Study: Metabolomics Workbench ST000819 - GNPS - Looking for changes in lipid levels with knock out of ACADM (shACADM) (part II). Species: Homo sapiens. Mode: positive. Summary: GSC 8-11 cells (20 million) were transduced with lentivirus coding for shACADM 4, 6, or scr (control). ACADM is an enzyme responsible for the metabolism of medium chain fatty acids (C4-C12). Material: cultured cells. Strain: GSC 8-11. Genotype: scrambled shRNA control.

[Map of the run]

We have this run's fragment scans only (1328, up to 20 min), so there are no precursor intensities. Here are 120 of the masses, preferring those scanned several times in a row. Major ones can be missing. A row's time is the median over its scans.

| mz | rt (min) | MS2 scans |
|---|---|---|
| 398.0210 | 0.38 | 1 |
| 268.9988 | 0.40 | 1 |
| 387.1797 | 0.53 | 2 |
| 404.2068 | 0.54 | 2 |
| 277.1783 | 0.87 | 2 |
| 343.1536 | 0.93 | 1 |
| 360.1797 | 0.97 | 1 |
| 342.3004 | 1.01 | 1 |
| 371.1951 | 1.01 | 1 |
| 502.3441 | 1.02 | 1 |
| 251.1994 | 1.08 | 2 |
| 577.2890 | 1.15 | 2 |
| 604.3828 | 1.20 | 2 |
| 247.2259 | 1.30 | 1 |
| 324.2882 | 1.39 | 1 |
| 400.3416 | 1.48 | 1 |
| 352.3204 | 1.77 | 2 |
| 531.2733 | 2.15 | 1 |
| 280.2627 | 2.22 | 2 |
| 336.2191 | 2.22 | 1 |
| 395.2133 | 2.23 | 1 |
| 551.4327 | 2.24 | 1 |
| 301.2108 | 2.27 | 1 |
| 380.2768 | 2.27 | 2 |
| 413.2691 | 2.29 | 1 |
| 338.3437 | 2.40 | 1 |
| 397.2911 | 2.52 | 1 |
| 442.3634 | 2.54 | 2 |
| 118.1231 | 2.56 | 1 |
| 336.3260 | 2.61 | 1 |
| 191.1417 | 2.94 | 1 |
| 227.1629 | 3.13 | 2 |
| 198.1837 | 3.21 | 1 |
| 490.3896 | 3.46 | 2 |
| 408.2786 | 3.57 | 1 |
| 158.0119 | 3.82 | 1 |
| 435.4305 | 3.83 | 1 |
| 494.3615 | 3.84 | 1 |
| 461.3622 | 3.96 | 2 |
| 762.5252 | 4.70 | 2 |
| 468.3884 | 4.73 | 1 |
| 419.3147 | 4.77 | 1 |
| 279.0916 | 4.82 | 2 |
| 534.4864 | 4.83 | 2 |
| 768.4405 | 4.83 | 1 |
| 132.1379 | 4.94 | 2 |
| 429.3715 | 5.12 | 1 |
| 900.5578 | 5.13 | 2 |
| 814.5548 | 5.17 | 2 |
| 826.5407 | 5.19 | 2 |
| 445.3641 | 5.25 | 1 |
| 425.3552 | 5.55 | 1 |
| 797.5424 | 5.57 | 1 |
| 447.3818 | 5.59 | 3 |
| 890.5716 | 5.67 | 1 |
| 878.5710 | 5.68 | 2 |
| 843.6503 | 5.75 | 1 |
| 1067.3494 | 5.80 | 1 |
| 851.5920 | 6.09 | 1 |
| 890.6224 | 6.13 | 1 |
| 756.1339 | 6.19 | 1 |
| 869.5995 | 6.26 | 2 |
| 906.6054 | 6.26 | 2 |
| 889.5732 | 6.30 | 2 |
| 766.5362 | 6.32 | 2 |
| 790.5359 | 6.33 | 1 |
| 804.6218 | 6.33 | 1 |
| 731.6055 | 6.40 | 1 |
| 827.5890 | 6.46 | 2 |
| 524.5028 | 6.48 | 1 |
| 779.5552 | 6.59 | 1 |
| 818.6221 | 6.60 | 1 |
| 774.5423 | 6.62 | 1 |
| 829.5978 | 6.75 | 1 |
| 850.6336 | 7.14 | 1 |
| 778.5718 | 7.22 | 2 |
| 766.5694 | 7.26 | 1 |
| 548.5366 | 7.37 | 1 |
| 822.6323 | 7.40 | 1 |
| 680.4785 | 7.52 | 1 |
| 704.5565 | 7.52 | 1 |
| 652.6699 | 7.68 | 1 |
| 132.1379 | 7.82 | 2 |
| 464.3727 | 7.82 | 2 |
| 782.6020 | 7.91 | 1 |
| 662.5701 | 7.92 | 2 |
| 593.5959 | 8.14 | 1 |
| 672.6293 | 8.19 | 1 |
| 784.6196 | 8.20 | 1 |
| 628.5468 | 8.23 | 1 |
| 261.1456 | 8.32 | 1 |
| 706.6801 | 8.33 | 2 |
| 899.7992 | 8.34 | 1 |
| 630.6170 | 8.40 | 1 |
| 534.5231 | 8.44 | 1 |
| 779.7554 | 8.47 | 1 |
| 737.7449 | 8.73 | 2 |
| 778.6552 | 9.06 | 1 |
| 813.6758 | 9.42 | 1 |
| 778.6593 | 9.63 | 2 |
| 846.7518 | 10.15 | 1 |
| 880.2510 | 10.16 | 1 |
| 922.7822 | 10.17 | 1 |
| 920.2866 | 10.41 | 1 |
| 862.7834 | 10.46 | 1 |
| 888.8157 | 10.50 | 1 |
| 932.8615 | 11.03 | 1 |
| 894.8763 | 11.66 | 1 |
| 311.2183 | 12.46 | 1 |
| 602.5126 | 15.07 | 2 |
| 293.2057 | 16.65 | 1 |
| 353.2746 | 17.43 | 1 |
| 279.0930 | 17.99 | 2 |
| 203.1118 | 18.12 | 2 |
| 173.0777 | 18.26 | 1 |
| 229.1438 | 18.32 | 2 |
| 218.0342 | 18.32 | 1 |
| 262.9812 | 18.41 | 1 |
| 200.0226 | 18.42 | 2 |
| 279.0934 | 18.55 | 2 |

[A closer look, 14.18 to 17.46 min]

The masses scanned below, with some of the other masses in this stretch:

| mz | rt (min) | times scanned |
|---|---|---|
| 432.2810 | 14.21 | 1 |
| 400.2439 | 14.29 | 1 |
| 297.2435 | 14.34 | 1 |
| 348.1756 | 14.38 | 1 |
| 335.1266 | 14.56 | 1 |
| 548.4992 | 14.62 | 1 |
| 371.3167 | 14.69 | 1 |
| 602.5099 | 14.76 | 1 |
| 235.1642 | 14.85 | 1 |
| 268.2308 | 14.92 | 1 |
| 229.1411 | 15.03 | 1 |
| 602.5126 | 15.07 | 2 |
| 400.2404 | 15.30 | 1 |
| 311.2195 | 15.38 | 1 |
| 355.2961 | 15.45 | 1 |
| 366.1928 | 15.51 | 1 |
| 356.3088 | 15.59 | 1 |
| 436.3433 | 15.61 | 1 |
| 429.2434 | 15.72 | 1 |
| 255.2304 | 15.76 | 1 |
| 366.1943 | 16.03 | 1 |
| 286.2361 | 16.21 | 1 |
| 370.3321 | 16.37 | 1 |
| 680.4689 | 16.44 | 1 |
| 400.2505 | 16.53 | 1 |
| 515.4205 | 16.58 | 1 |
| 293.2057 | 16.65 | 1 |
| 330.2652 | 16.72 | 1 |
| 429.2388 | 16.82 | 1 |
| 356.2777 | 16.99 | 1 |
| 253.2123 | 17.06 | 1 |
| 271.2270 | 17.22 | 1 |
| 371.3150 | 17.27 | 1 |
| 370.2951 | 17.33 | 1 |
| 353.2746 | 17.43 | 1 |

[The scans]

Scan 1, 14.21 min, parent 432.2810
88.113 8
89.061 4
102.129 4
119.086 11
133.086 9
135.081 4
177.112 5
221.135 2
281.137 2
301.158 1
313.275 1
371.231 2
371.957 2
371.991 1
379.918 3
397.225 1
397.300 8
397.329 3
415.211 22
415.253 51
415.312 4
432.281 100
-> Tentative composition C18H42NO10+. The call may need more than this one scan. (p = 0.58).
Peak assignments:
432.281: precursor
415.253: C18H39O10+ loss of NH3
177.112: C8H17O4+
135.081: C9H11O+
133.086: C6H13O3+
119.086: C9H11+
89.061: C4H9O2+
Structure candidates for C18H38O10 [M+NH4]+, most likely first:
Nonaethylene glycol, OCCOCCOCCOCCOCCOCCOCCOCCOCCO (41%)
something else (59%)

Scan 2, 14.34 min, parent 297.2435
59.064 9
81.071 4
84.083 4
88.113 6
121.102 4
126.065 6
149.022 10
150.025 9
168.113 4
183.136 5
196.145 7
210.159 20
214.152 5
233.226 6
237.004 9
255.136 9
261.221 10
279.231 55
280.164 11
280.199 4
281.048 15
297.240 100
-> Low-mass fragments fit 121.102 C9H13+, 88.113 C5H14N+, 81.071 C6H9+.

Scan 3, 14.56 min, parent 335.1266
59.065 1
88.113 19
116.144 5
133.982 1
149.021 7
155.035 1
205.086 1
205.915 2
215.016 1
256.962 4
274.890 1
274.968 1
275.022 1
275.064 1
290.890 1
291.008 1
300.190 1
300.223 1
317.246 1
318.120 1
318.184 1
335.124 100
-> Low-mass fragments fit 116.144 C7H18N+, 88.113 C5H14N+.

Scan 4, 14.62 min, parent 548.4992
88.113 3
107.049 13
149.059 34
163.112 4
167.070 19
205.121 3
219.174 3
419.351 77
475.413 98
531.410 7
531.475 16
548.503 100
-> [M+NH4]+ of C35H62O3; probably Irganox 1076, CCCCCCCCCCCCCCCCCCOC(=O)CCc1cc(C(C)(C)C)c(O)c(C(C)(C)C)c1 or a near isomer. (p = 0.87).
Peak assignments:
548.503: precursor
531.475: C35H63O3+ loss of NH3
475.413: C31H55O3+ loss of C4H11N
419.351: C27H47O3+
167.070: C9H11O3+
163.112: C11H15O+
149.059: C9H9O2+
107.049: C7H7O+
Structure candidates for C35H62O3 [M+NH4]+, most likely first:
Irganox 1076, CCCCCCCCCCCCCCCCCCOC(=O)CCc1cc(C(C)(C)C)c(O)c(C(C)(C)C)c1 (39%)
octadecyl 3-(2,3-ditert-butyl-4-hydroxyphenyl)propanoate, CCCCCCCCCCCCCCCCCCOC(=O)CCc1ccc(O)c(C(C)(C)C)c1C(C)(C)C (3%)
something else (58%)

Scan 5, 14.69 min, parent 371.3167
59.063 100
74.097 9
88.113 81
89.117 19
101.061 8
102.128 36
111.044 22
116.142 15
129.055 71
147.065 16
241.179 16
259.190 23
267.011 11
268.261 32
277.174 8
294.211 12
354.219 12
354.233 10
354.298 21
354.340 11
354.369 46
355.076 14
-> Tentative composition C22H43O4+.

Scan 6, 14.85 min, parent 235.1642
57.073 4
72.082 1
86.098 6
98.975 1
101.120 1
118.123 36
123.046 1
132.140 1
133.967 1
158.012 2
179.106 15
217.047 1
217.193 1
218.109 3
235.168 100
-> Low-mass fragments fit 118.123 C6H16NO+.

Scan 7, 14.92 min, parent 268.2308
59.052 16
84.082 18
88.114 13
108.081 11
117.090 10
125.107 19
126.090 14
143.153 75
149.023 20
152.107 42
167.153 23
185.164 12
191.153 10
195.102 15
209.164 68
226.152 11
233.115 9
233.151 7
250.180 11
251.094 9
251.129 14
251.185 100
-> Unknown.

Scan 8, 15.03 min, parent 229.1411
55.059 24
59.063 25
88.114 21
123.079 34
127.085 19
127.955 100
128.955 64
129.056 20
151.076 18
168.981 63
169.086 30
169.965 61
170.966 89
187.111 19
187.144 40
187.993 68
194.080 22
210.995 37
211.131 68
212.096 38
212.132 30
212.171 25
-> Precursor loses H2O to 211.131.

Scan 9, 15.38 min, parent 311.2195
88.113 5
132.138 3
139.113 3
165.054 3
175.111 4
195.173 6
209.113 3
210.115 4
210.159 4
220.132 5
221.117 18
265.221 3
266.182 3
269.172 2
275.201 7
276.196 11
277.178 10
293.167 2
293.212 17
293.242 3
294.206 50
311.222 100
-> Tentative composition C18H31O4+.

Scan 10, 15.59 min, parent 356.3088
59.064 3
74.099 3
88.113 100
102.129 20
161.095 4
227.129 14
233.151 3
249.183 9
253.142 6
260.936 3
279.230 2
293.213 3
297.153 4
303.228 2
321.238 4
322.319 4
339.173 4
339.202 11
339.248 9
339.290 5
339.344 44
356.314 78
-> Low-mass fragments fit 102.129 C6H16N+, 88.113 C5H14N+.

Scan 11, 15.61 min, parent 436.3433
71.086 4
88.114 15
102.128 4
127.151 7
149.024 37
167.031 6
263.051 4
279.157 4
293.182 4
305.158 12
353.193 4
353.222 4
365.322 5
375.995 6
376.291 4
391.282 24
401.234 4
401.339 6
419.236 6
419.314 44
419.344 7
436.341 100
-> Low-mass fragments fit 102.128 C6H16N+, 71.086 C5H11+.

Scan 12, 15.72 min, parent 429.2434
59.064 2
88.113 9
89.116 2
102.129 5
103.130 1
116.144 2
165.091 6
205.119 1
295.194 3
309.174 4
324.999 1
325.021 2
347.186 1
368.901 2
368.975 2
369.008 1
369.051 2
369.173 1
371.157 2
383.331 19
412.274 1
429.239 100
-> Low-mass fragments fit 116.144 C7H18N+, 102.129 C6H16N+, 88.113 C5H14N+.

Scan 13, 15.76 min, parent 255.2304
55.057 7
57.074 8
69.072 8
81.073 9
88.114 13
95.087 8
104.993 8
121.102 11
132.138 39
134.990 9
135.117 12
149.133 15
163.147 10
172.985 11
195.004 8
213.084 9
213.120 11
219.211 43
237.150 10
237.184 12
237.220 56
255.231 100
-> The ion is C16H31O2+.

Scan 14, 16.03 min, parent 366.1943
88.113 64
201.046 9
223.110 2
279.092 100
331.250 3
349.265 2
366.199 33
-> Ranked ion formulas (unconfirmed): C25H24N3+, score 0.43. Low-mass fragments fit 88.113 C5H14N+.

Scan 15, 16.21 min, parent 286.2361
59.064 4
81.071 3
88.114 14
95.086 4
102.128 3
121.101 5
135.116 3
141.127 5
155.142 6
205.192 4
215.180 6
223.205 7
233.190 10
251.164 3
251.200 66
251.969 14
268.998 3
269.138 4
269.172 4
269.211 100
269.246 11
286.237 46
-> Tentative composition C16H32NO3+. (p = 0.80).
Peak assignments:
286.237: precursor
269.211: C16H29O3+ loss of NH3
251.200: C16H27O2+ loss of H2O + NH3
233.190: C16H25O+ loss of 2 H2O + NH3
223.205: C15H27O+ loss of CH5NO2
215.180: C16H23+
155.142: C10H19O+
141.127: C9H17O+
121.101: C9H13+

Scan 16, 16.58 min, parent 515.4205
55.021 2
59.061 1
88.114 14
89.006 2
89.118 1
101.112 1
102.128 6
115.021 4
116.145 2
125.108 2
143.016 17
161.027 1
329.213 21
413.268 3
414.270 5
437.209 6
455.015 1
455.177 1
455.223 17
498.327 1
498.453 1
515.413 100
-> Low-mass fragments fit 125.108 C7H13N2+, 116.145 C7H18N+, 102.128 C6H16N+.

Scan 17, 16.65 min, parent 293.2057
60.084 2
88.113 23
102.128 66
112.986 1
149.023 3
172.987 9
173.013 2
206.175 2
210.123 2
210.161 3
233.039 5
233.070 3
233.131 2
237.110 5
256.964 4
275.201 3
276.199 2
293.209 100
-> Ranked ion formulas (unconfirmed): C13H29N2O5+, score 0.16. Low-mass fragments fit 102.128 C6H16N+, 88.113 C5H14N+.

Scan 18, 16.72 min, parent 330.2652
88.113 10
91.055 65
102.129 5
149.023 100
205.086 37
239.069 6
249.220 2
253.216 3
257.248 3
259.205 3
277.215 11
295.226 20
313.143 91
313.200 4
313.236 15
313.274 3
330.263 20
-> The ion is C18H36NO4+.

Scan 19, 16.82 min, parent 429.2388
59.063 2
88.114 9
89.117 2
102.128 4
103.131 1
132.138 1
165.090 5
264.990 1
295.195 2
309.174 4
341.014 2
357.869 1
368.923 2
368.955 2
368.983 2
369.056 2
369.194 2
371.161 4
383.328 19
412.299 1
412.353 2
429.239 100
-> Low-mass fragments fit 132.138 C7H18NO+, 102.128 C6H16N+.

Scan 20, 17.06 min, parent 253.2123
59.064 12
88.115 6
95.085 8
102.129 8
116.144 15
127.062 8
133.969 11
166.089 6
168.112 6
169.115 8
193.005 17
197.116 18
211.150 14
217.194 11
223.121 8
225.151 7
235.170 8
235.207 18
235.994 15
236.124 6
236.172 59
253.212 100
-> Low-mass fragments fit 116.144 C7H18N+, 102.129 C6H16N+.

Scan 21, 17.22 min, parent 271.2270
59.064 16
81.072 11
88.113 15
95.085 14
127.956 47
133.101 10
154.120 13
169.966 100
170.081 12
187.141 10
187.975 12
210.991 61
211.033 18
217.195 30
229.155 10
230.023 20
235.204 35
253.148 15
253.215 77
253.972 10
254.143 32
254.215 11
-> Precursor loses 3 H2O to 217.195. Low-mass fragments fit 95.085 C7H11+.

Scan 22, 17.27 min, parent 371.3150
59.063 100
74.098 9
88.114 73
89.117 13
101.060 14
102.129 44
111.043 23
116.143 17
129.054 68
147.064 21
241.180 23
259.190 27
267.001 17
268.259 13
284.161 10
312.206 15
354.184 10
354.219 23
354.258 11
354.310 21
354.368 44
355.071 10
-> Tentative composition C22H43O4+.

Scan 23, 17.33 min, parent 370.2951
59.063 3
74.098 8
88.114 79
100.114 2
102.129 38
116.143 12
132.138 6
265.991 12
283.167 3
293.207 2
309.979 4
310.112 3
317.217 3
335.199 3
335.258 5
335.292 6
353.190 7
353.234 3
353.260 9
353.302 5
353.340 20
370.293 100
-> Low-mass fragments fit 132.138 C7H18NO+, 116.143 C7H18N+, 102.129 C6H16N+.

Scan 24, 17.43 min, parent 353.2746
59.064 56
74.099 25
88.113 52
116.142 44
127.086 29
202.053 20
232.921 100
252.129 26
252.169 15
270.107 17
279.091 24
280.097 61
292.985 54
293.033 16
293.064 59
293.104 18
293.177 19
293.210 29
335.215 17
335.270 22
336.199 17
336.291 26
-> Low-mass fragments fit 116.142 C7H18N+, 88.113 C5H14N+.

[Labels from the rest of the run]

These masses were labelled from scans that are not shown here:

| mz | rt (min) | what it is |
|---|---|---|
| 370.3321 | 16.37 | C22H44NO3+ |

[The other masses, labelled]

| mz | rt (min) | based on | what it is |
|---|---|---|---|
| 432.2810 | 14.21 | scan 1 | tentatively C18H42NO10+ |
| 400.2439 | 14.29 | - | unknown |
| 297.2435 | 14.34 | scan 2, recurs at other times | unknown (perhaps background, or a peak's tail) |
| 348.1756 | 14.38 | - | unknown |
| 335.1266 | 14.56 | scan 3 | unknown |
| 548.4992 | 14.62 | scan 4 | likely Irganox 1076 or an isomer, C35H62O3 [M+NH4]+, usually a lab contaminant |
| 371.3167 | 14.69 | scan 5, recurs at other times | tentatively C22H43O4+ (perhaps background, or a peak's tail) |
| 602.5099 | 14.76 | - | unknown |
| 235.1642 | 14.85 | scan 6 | unknown |
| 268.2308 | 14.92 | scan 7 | unknown |
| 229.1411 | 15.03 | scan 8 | unknown |
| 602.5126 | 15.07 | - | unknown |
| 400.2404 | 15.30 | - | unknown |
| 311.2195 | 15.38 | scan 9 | tentatively C18H31O4+ |
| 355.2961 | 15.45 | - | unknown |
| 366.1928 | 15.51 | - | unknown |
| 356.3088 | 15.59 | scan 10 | unknown |
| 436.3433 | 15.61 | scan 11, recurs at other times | unknown (perhaps background, or a peak's tail) |
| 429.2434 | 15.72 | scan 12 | unknown |
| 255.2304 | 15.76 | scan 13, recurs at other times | probably C16H31O2+ (perhaps background, or a peak's tail) |
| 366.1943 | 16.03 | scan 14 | unknown |
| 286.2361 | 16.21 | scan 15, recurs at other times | tentatively C16H32NO3+ (perhaps background, or a peak's tail) |
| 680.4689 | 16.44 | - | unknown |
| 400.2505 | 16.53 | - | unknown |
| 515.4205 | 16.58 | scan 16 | unknown |
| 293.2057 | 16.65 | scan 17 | unknown |
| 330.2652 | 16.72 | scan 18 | probably C18H36NO4+ |
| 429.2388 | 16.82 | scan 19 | unknown |
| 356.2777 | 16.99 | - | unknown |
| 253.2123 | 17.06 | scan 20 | unknown |
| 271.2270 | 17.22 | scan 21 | unknown |
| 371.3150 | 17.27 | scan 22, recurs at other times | tentatively C22H43O4+ (perhaps background, or a peak's tail) |
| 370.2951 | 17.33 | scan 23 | unknown |
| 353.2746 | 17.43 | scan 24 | unknown |